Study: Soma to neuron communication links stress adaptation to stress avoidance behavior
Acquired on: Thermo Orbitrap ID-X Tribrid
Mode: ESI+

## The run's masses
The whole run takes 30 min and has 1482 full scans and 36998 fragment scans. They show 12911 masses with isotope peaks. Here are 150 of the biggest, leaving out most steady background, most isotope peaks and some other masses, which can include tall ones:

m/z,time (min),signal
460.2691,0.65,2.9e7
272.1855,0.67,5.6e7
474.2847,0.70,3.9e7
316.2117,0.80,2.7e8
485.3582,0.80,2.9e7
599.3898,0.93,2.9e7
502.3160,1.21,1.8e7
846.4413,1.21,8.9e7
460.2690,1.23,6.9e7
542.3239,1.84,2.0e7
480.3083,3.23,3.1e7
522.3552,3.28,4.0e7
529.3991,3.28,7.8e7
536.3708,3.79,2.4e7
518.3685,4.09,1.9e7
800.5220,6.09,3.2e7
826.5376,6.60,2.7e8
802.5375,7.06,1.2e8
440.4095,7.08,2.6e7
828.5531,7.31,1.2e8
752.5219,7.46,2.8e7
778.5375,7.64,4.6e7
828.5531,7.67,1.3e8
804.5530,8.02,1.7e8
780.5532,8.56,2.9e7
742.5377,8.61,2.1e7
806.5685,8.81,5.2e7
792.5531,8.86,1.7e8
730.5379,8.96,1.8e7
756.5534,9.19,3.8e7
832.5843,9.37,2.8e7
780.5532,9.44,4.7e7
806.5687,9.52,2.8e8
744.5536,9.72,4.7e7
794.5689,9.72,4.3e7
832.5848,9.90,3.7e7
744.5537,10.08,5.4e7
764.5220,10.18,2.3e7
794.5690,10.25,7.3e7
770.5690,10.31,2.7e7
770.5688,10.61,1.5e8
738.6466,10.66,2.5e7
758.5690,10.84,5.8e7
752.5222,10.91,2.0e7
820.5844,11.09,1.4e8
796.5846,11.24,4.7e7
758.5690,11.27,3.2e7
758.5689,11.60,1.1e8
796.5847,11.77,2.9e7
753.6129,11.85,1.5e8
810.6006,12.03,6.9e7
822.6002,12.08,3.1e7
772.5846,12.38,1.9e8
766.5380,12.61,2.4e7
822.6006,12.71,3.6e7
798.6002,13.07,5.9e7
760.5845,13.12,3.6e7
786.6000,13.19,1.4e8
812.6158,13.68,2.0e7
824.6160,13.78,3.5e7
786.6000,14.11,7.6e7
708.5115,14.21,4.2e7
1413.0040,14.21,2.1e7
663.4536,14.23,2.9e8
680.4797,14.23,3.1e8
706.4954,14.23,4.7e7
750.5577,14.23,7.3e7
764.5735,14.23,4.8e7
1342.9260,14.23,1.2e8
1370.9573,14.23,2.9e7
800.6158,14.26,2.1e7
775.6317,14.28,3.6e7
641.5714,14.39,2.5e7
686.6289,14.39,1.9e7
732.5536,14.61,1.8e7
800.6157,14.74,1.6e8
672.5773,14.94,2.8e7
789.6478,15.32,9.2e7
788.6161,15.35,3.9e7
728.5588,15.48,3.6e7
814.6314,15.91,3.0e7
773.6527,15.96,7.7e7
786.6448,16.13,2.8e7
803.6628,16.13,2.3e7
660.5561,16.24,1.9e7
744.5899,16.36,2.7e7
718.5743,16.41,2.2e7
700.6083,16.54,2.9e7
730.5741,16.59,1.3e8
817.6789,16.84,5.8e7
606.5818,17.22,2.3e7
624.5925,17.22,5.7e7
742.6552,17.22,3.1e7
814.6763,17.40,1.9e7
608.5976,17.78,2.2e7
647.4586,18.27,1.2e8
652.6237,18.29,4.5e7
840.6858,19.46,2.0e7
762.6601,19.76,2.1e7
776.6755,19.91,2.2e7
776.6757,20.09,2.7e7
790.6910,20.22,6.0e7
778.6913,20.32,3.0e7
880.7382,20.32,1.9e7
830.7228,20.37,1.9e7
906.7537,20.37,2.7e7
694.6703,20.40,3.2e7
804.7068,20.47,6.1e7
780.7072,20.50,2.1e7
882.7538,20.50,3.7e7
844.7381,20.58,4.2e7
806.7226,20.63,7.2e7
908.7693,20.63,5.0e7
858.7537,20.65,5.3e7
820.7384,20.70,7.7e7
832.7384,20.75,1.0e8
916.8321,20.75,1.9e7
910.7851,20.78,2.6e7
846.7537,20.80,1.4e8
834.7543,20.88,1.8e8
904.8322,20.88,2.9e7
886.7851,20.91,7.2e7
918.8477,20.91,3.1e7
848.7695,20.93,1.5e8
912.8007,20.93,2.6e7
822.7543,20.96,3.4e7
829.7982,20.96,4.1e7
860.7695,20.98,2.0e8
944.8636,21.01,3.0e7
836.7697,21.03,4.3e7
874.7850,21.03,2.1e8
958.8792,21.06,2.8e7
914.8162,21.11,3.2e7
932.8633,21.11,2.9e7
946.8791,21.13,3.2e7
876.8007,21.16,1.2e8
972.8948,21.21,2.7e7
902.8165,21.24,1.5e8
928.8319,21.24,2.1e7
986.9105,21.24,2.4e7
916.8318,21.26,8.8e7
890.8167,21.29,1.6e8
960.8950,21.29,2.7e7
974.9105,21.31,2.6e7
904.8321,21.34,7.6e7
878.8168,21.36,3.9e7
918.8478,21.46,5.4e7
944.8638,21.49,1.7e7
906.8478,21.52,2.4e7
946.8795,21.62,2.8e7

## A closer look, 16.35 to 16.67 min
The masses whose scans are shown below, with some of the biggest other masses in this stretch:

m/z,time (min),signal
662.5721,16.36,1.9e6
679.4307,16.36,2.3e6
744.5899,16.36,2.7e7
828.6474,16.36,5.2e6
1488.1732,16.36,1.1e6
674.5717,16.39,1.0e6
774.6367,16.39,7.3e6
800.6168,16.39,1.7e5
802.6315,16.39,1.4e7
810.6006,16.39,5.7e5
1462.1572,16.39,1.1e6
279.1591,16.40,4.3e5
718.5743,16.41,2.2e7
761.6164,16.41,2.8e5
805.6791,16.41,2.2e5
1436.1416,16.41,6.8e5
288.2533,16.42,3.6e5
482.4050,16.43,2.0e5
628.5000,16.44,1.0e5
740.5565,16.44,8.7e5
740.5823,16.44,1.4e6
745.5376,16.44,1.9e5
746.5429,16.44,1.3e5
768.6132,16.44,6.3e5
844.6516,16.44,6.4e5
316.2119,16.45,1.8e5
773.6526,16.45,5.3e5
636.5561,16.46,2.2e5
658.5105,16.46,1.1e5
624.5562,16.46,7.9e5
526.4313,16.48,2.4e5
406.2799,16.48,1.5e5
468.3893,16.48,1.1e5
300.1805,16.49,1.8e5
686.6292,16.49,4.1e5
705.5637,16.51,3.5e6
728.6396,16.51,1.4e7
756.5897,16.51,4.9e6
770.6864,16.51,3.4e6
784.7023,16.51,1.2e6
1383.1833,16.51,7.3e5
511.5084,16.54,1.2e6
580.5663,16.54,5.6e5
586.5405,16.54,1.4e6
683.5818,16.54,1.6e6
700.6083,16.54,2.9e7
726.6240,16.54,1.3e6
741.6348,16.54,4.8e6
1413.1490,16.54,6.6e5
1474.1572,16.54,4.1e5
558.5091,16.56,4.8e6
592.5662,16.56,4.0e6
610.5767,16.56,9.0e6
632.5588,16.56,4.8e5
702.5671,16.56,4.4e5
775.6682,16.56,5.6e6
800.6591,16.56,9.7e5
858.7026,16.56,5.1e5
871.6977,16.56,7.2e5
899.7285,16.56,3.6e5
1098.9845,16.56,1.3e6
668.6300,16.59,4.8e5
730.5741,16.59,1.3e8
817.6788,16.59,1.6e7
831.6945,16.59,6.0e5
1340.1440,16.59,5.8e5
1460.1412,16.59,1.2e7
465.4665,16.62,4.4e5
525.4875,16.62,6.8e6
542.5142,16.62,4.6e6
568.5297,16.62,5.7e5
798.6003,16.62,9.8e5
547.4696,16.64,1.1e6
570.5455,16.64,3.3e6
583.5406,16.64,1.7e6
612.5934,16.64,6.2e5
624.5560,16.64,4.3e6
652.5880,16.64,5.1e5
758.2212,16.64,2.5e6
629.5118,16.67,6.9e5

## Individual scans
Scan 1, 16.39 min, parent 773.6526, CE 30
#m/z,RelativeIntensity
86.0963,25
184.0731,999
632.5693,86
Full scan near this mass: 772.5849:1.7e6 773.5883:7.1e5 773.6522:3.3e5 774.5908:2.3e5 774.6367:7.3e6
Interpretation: Lipid SM 39:1;O2 (C44H89N2O6P, [M+H]+); chains and positions are not fixed. (p = 0.97).
Peak formulas, by exact mass: m/z 184.0731 C5H15NO4P+

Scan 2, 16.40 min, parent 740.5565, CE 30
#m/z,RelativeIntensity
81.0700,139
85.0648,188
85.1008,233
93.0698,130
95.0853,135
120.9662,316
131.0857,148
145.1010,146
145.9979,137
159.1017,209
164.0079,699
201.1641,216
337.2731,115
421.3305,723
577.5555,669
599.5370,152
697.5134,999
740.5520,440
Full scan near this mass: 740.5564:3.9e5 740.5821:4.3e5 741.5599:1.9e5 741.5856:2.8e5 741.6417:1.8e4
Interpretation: Probably PE O-35:1, C40H80NO7P, as [M+Na]+. (p = 0.78) The spectrum may be mixed.
Peak formulas, by exact mass: m/z 81.0700 C6H9+ | m/z 85.0648 C5H9O+ | m/z 85.1008 C6H13+ | m/z 93.0698 C7H9+ | m/z 95.0853 C7H11+ | m/z 131.0857 C10H11+ | m/z 145.1010 C11H13+ | m/z 145.9979 C2H6NNaO3P+ | m/z 159.1017 C8H15O3+ | m/z 164.0079 C2H8NNaO4P+ | m/z 201.1641 C15H21+ | m/z 337.2731 C21H37O3+ | m/z 421.3305 C26H45O4+ | m/z 577.5555 C38H73O3+ | m/z 599.5370 C38H72NaO3+ | m/z 697.5134 C38H75NaO7P+ | m/z 740.5520 C40H80NNaO7P+ (precursor)

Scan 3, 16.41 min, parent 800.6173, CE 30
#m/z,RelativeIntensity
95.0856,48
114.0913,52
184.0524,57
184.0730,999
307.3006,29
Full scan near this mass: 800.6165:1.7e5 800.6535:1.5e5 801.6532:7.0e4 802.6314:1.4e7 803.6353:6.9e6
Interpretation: Best ion formula, uncertain: C45H87NO8P+. (p = 0.70).
Peak formulas, by exact mass: m/z 95.0856 C7H11+ | m/z 114.0913 C6H12NO+ | m/z 184.0730 C5H15NO4P+

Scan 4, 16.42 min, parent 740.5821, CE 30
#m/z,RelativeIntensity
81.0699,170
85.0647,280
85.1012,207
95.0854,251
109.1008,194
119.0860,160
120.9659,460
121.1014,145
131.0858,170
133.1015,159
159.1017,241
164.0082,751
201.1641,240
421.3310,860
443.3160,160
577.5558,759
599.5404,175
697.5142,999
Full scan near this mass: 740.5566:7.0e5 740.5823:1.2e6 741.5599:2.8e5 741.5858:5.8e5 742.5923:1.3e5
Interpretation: Fragments with one fitting formula: 159.1017 C8H15O3+, 121.1014 C9H13+, 109.1008 C8H13+, 95.0854 C7H11+, 85.1012 C6H13+, 85.0647 C5H9O+, 81.0699 C6H9+. Formula: undetermined. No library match.

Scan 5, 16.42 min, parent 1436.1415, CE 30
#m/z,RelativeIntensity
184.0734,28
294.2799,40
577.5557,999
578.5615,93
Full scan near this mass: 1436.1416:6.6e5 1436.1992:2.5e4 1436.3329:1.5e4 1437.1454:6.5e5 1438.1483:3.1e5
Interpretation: Best ion formula, uncertain: C80H161N2O14P2+. Another ion of the same compound would help confirm this. Some main peaks are unassigned, so the spectrum may be mixed.

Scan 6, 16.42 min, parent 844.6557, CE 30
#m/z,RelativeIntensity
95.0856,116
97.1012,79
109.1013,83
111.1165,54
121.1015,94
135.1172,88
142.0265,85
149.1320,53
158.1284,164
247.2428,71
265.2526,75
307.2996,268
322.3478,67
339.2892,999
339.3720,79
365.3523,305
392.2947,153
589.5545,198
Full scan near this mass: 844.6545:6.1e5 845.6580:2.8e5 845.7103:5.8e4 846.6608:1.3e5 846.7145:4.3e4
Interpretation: Fragments with one fitting formula: 158.1284 C7H16N3O+, 149.1320 C11H17+, 111.1165 C8H15+, 109.1013 C8H13+, 97.1012 C7H13+, 95.0856 C7H11+. Formula: undetermined. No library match.

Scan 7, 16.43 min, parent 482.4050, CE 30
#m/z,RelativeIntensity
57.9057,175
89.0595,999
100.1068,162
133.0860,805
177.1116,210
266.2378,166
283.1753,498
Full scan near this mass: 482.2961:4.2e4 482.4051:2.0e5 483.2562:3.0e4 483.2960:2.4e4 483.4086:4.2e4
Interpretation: Likely formula C25H52O7 ([M+NH4]+, ion C25H56NO7+). (p = 0.92). Class: Organooxygen compounds.
Possible structures for C25H52O7 [M+NH4]+ (probability): CCCCCCCCCCCCCOCCOCCOCCOCCOCCOCCO: 0.28 | CCCCCCCCCCCC(C)OCCOCCOCCOCCOCCOCCO (in silico): 0.06 | other: 0.66
Peak formulas, by exact mass: m/z 283.1753 C12H27O7+

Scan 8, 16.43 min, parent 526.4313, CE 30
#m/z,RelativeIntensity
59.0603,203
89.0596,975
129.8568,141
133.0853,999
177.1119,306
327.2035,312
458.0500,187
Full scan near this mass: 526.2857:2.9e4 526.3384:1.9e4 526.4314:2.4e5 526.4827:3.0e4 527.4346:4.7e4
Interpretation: Likely formula C27H56O8 ([M+NH4]+, ion C27H60NO8+). (p = 0.96). Class: Organooxygen compounds.
Possible structures for C27H56O8 [M+NH4]+ (probability): CCCCCCCCCCCCCOCCOCCOCCOCCOCCOCCOCCO: 0.19 | CCCCCCCCCCCC(C)OCCOCCOCCOCCOCCOCCOCCO (in silico): 0.10 | other: 0.71

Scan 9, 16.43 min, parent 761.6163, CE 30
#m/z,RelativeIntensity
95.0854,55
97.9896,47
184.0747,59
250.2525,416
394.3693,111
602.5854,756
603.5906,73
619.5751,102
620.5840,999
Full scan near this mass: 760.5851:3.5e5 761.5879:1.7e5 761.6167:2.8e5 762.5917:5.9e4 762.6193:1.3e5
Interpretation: A weak lead: PE-Cer 40:1;O3, C42H85N2O7P, [M+H]+. (p = 0.57).
Peak formulas, by exact mass: m/z 95.0854 C7H11+ | m/z 184.0747 C12H10NO+ | m/z 250.2525 C17H32N+ | m/z 602.5854 C40H76NO2+ | m/z 619.5751 C39H75N2O3+

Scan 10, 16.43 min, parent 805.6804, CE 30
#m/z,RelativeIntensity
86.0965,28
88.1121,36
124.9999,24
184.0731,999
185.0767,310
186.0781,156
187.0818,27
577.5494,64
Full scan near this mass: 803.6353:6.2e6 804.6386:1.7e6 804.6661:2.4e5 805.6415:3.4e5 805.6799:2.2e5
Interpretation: Best ion formula, uncertain: C45H94N2O7P+. (p = 0.74) The spectrum may be mixed.
Peak formulas, by exact mass: m/z 184.0731 C5H15NO4P+

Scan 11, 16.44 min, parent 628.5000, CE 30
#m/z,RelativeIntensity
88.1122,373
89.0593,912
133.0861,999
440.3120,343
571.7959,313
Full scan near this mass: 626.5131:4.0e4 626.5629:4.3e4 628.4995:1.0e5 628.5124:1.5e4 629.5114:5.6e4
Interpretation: Best ion formula, uncertain: C32H70NO10+. This scan alone may not settle the call. (p = 0.70).
Peak formulas, by exact mass: m/z 89.0593 C4H9O2+ | m/z 133.0861 C6H13O3+

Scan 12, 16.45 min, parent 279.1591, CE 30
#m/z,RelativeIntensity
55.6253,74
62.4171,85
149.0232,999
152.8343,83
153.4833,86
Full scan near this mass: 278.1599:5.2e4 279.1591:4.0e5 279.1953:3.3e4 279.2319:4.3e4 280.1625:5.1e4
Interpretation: Likely formula C16H22O4 ([M+H]+, ion C16H23O4+). (p = 0.71). Class: Benzene and substituted derivatives. This scan alone may not settle the call.
Possible structures for C16H22O4 [M+H]+ (probability): Dibutyl phthalate, CCCCOC(=O)c1ccccc1C(=O)OCCCC: 0.31 | Diisobutyl phthalate, CC(C)COC(=O)c1ccccc1C(=O)OCC(C)C: 0.06 | Octyl hydrogen phthalate, CCCCCCCCOC(=O)c1ccccc1C(=O)O: 0.04 | other: 0.59
Peak formulas, by exact mass: m/z 149.0232 C8H5O3+

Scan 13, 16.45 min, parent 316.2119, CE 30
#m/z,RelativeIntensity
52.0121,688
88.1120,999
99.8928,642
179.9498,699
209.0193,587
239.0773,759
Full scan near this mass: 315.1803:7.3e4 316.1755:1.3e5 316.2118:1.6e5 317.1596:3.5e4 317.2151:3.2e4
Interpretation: Best ion formula, uncertain: C16H30NO5+. Some main peaks are unassigned, so the spectrum may be mixed. The spectrum may be mixed.

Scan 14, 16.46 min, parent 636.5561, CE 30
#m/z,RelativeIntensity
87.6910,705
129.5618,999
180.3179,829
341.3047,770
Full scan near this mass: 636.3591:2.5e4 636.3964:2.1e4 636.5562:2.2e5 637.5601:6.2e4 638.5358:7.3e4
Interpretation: The ion is C39H74NO5+. This scan alone may not settle the call. Some main peaks are unassigned, so the spectrum may be mixed.

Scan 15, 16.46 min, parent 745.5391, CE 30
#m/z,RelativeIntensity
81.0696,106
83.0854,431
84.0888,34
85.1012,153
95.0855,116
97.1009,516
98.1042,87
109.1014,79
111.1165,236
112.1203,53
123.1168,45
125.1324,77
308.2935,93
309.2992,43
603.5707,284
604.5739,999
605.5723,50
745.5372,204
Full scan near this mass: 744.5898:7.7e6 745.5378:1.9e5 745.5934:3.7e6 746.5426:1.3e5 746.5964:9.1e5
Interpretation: Fragments with one fitting formula: 125.1324 C9H17+, 111.1165 C8H15+, 109.1014 C8H13+, 97.1009 C7H13+, 95.0855 C7H11+, 85.1012 C6H13+, 83.0854 C6H11+, 81.0696 C6H9+. Formula: undetermined. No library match. The spectrum may be mixed.

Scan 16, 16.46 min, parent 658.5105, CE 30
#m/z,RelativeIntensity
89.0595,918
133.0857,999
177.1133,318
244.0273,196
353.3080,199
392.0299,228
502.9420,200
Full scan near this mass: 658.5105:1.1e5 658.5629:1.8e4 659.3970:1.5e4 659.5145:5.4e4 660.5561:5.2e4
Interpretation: Likely formula C33H68O11 ([M+NH4]+, ion C33H72NO11+). (p = 0.82). Class: Organooxygen compounds.
Possible structures for C33H68O11 [M+NH4]+ (probability): C13-Alcohol-10-ethoxylate, CCCCCCCCCCCCCOCCOCCOCCOCCOCCOCCOCCOCCOCCOCCO: 0.22 | other: 0.78
Peak formulas, by exact mass: m/z 89.0595 C4H9O2+ | m/z 133.0857 C6H13O3+ | m/z 353.3080 C25H39N+•

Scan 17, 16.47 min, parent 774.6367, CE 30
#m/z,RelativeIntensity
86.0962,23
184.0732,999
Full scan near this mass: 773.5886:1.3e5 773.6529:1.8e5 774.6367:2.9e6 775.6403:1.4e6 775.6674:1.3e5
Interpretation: ether phosphatidylcholine; PC O-36:1; C44H88NO7P; [M+H]+.
Peak formulas, by exact mass: m/z 184.0732 C5H15NO4P+

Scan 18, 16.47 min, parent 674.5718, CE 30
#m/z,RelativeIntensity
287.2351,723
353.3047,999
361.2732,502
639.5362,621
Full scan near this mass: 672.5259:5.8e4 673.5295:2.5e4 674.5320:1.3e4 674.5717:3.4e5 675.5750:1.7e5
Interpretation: Likely formula C42H72O5 ([M+NH4]+, ion C42H76NO5+). (p = 0.99). Class: Glycerolipids.
Peak formulas, by exact mass: m/z 353.3047 C22H41O3+ | m/z 361.2732 C23H37O3+

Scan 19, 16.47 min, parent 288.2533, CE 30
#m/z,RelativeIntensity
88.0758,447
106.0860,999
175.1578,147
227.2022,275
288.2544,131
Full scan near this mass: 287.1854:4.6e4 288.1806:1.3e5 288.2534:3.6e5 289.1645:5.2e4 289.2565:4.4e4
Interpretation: Lauryl diethanolamide, CCCCCCCCCCCC(=O)N(CCO)CCO or a close isomer (C16H33NO3, [M+H]+). (p = 0.99). Class: Fatty Acyls.
Possible structures for C16H33NO3 [M+H]+ (probability): Lauryl diethanolamide, CCCCCCCCCCCC(=O)N(CCO)CCO: 0.16 | other: 0.84
Peak formulas, by exact mass: m/z 88.0758 C4H10NO+ | m/z 106.0860 C4H12NO2+ | m/z 288.2544 C16H34NO3+ (precursor)

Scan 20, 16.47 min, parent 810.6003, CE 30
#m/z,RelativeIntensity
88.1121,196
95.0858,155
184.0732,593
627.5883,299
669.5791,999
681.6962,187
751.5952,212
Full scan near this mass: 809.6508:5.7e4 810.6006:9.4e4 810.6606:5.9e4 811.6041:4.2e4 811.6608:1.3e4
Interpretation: The ion is C46H85NO8P+. (p = 0.99). Class: Glycerophospholipids.
Peak formulas, by exact mass: m/z 88.1121 C5H14N+ | m/z 95.0858 C7H11+ | m/z 184.0732 C5H15NO4P+ | m/z 669.5791 C44H77O4+

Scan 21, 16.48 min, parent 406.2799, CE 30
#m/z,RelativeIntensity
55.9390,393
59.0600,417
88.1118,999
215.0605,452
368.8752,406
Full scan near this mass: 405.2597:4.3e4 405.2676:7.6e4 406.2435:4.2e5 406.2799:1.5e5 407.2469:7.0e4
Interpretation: Best ion formula, uncertain: C20H40NO7+. This scan alone may not settle the call. Some main peaks are unassigned, so the spectrum may be mixed. The spectrum may be mixed.

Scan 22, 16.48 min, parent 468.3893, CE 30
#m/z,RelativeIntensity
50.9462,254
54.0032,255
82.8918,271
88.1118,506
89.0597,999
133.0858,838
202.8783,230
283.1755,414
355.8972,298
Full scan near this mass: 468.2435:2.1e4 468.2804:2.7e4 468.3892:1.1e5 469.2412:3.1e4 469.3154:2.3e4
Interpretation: Best ion formula, uncertain: C24H54NO7+. (p = 0.52) The spectrum may be mixed.
Peak formulas, by exact mass: m/z 283.1755 C12H27O7+

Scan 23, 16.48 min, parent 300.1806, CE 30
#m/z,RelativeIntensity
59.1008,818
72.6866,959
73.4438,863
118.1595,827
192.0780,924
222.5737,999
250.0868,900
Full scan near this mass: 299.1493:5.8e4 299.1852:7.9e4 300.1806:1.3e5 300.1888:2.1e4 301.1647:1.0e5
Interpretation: Best ion formula, uncertain: C15H26NO5+. This scan alone may not settle the call. Some main peaks are unassigned, so the spectrum may be mixed.

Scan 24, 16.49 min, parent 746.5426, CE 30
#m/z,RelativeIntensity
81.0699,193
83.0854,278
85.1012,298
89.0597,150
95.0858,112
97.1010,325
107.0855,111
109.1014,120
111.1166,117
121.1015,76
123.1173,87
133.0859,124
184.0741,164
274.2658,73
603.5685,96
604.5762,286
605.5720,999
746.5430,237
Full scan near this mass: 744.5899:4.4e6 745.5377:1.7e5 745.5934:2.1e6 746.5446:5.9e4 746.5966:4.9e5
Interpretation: Fragments with one fitting formula: 133.0859 C6H13O3+, 111.1166 C8H15+, 109.1014 C8H13+, 107.0855 C8H11+, 97.1010 C7H13+, 95.0858 C7H11+, 89.0597 C4H9O2+, 85.1012 C6H13+, 83.0854 C6H11+, 81.0699 C6H9+. Formula: undetermined. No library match. The spectrum may be mixed.

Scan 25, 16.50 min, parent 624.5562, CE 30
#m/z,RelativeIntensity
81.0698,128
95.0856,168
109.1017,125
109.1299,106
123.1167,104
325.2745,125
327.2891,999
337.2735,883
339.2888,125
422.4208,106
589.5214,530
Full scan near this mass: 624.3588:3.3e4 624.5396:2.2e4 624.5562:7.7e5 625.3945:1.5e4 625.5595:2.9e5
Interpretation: Lipid: DG 17:0_18:2 (C38H70O5, [M+NH4]+).
Peak formulas, by exact mass: m/z 81.0698 C6H9+ | m/z 95.0856 C7H11+ | m/z 109.1017 C8H13+ | m/z 123.1167 C9H15+ | m/z 327.2891 C20H39O3+ | m/z 337.2735 C21H37O3+ | m/z 339.2888 C21H39O3+

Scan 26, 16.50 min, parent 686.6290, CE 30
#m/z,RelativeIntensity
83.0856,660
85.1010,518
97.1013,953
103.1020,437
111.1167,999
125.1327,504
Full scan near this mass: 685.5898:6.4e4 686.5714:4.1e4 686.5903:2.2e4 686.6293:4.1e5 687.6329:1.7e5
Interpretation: Best ion formula, uncertain: C41H84NO6+. (p = 0.55).
Possible structures for C41H80O6 [M+NH4]+ (probability): CCCCCCCCCCCCCCCCCC(=O)OCC(CO)(CO)COC(=O)CCCCCCCCCCCCCCCCC: 0.16 | other: 0.84
Peak formulas, by exact mass: m/z 83.0856 C6H11+ | m/z 85.1010 C6H13+ | m/z 97.1013 C7H13+ | m/z 111.1167 C8H15+ | m/z 125.1327 C9H17+

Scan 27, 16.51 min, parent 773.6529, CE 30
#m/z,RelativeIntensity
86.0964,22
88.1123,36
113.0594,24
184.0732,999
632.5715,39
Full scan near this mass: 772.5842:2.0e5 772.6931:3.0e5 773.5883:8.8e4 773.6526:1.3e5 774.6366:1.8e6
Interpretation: Lipid SM 39:1;O2 (C44H89N2O6P, [M+H]+); chains and positions are not fixed. (p = 0.96).
Peak formulas, by exact mass: m/z 184.0732 C5H15NO4P+

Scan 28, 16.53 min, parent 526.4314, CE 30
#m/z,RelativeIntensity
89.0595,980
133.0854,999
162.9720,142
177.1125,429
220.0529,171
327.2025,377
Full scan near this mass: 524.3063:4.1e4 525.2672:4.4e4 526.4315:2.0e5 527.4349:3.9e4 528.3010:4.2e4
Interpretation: Likely formula C27H56O8 ([M+NH4]+, ion C27H60NO8+). (p = 0.97). Class: Organooxygen compounds.
Possible structures for C27H56O8 [M+NH4]+ (probability): CCCCCCCCCCCCCOCCOCCOCCOCCOCCOCCOCCO: 0.19 | CCCCCCCCCCCC(C)OCCOCCOCCOCCOCCOCCOCCO (in silico): 0.10 | other: 0.71

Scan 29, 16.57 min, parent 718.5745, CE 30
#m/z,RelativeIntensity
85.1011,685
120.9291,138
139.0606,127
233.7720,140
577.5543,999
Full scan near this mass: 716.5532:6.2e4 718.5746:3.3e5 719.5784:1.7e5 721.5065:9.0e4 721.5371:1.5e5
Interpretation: Appears at about the same time as scan 2, and the two masses fit one molecule, C40H80NO7P, as [M+Na]+ there and [M+H]+ here. That would make the ion C40H81NO7P+.
Peak formulas, by exact mass: m/z 85.1011 C6H13+ | m/z 577.5543 C38H73O3+

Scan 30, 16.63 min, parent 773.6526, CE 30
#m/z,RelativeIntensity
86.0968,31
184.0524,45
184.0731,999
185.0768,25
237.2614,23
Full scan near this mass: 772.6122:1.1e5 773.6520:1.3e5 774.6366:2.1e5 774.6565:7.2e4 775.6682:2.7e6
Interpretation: SM 39:1;O2, C44H89N2O6P, [M+H]+; sphingomyelin by its class-specific fragments. Sum composition; the individual chains are not resolved.
Peak formulas, by exact mass: m/z 184.0731 C5H15NO4P+

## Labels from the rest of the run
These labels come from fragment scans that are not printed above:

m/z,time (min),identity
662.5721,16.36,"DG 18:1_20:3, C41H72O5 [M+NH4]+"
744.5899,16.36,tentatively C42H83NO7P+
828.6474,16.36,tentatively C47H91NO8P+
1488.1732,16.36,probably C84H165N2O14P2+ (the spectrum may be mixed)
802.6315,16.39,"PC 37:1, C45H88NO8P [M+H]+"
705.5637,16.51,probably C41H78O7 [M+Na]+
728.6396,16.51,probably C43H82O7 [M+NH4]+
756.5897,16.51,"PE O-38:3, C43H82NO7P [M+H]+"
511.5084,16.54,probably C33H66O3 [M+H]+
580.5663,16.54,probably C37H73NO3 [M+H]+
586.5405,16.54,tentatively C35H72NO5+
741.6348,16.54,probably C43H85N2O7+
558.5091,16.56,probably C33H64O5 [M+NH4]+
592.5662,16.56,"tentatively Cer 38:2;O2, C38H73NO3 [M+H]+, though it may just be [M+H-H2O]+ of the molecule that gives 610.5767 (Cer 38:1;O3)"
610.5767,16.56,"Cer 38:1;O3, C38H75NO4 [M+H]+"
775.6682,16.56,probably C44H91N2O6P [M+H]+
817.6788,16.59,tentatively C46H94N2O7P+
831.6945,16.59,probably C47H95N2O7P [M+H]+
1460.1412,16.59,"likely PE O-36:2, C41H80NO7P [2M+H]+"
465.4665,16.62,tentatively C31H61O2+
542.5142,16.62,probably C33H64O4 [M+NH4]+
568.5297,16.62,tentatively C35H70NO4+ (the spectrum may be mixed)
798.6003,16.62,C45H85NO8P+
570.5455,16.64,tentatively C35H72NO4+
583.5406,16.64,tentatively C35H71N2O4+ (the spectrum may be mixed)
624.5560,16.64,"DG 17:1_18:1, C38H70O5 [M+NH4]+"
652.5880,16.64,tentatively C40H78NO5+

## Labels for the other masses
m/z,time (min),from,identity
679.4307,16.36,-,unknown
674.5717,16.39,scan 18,probably C42H72O5 [M+NH4]+
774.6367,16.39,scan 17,"PC O-36:1, C44H88NO7P [M+H]+"
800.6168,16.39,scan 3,tentatively C45H87NO8P+
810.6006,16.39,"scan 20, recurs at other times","C46H85NO8P+ (perhaps background, or a peak's tail)"
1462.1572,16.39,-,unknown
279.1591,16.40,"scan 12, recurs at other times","probably C16H22O4 [M+H]+ (perhaps background, or a peak's tail)"
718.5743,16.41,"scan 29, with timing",probably [M+H]+ of the molecule that gives 740.5565 (likely PE O-35:1)
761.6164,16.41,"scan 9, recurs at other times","tentatively PE-Cer 40:1;O3, C42H85N2O7P [M+H]+ (perhaps background, or a peak's tail)"
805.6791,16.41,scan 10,tentatively C45H94N2O7P+ (the spectrum may be mixed)
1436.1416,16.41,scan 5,tentatively C80H161N2O14P2+ (the spectrum may be mixed)
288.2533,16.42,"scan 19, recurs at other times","Lauryl diethanolamide or an isomer, C16H33NO3 [M+H]+, usually a lab contaminant (perhaps background, or a peak's tail)"
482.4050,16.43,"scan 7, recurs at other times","probably C25H52O7 [M+NH4]+ (perhaps background, or a peak's tail)"
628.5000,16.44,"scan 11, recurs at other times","tentatively C32H70NO10+ (perhaps background, or a peak's tail)"
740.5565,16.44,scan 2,"likely PE O-35:1, C40H80NO7P [M+Na]+ (the spectrum may be mixed)"
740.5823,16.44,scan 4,unknown
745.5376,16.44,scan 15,unknown
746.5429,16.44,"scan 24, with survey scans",probably an isotope peak of 745.5376
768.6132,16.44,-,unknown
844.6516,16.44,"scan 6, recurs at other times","unknown (perhaps background, or a peak's tail)"
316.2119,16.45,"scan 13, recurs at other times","tentatively C16H30NO5+ (the spectrum may be mixed) (perhaps background, or a peak's tail)"
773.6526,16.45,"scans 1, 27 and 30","SM 39:1;O2, C44H89N2O6P [M+H]+"
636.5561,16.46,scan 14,probably C39H74NO5+ (the spectrum may be mixed)
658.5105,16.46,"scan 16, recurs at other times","probably C33H68O11 [M+NH4]+ (perhaps background, or a peak's tail)"
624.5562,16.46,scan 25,"DG 17:0_18:2, C38H70O5 [M+NH4]+"
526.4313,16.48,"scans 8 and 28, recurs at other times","probably C27H56O8 [M+NH4]+ (perhaps background, or a peak's tail)"
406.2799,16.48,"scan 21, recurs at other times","tentatively C20H40NO7+ (the spectrum may be mixed) (perhaps background, or a peak's tail)"
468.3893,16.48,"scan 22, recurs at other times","tentatively C24H54NO7+ (the spectrum may be mixed) (perhaps background, or a peak's tail)"
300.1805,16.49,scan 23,tentatively C15H26NO5+ (the spectrum may be mixed)
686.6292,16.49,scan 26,tentatively C41H84NO6+
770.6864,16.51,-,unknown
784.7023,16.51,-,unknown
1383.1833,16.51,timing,probably [2M+NH4]+ of the molecule that gives 705.5637 (C41H78O7)
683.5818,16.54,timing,probably [M+H]+ of the molecule that gives 705.5637 (C41H78O7)
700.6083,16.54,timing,probably [M+NH4]+ of the molecule that gives 705.5637 (C41H78O7)
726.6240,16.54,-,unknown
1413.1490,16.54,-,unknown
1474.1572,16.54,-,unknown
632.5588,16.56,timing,probably [M+Na]+ of the molecule that gives 610.5767 (Cer 38:1;O3)
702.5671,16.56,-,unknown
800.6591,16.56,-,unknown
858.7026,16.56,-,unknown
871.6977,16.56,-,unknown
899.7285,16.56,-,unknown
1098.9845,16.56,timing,probably [2M+NH4]+ of the molecule that gives 558.5091 (C33H64O5)
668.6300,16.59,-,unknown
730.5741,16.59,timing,probably [M+H]+ of the molecule that gives 1460.1412 (likely PE O-36:2)
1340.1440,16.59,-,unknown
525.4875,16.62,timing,probably [M+H]+ of the molecule that gives 542.5142 (C33H64O4)
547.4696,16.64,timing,probably [M+Na]+ of the molecule that gives 542.5142 (C33H64O4)
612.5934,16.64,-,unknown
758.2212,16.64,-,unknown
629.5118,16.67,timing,probably [M+Na]+ of the molecule that gives 624.5560 (DG 17:1_18:1)

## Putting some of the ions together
- At 16.44 min, 2 masses probably come from one molecule, likely PE O-35:1 (C40H80NO7P): 740.5565 [M+Na]+ and 718.5743 [M+H]+.
- At 16.51 min, 4 masses probably come from one molecule, C41H78O7: 705.5637 [M+Na]+, 683.5818 [M+H]+, 700.6083 [M+NH4]+ and 1383.1833 [2M+NH4]+.
- At 16.56 min, 2 masses probably come from one molecule, Cer 38:1;O3 (C38H75NO4): 610.5767 [M+H]+ and 632.5588 [M+Na]+.
- At 16.56 min, 2 masses probably come from one molecule, C33H64O5: 558.5091 [M+NH4]+ and 1098.9845 [2M+NH4]+.
- At 16.59 min, 2 masses probably come from one molecule, likely PE O-36:2 (C41H80NO7P): 1460.1412 [2M+H]+ and 730.5741 [M+H]+.
- At 16.62 min, 3 masses probably come from one molecule, C33H64O4: 542.5142 [M+NH4]+, 525.4875 [M+H]+ and 547.4696 [M+Na]+.
- At 16.64 min, 2 masses probably come from one molecule, DG 17:1_18:1 (C38H70O5): 624.5560 [M+NH4]+ and 629.5118 [M+Na]+.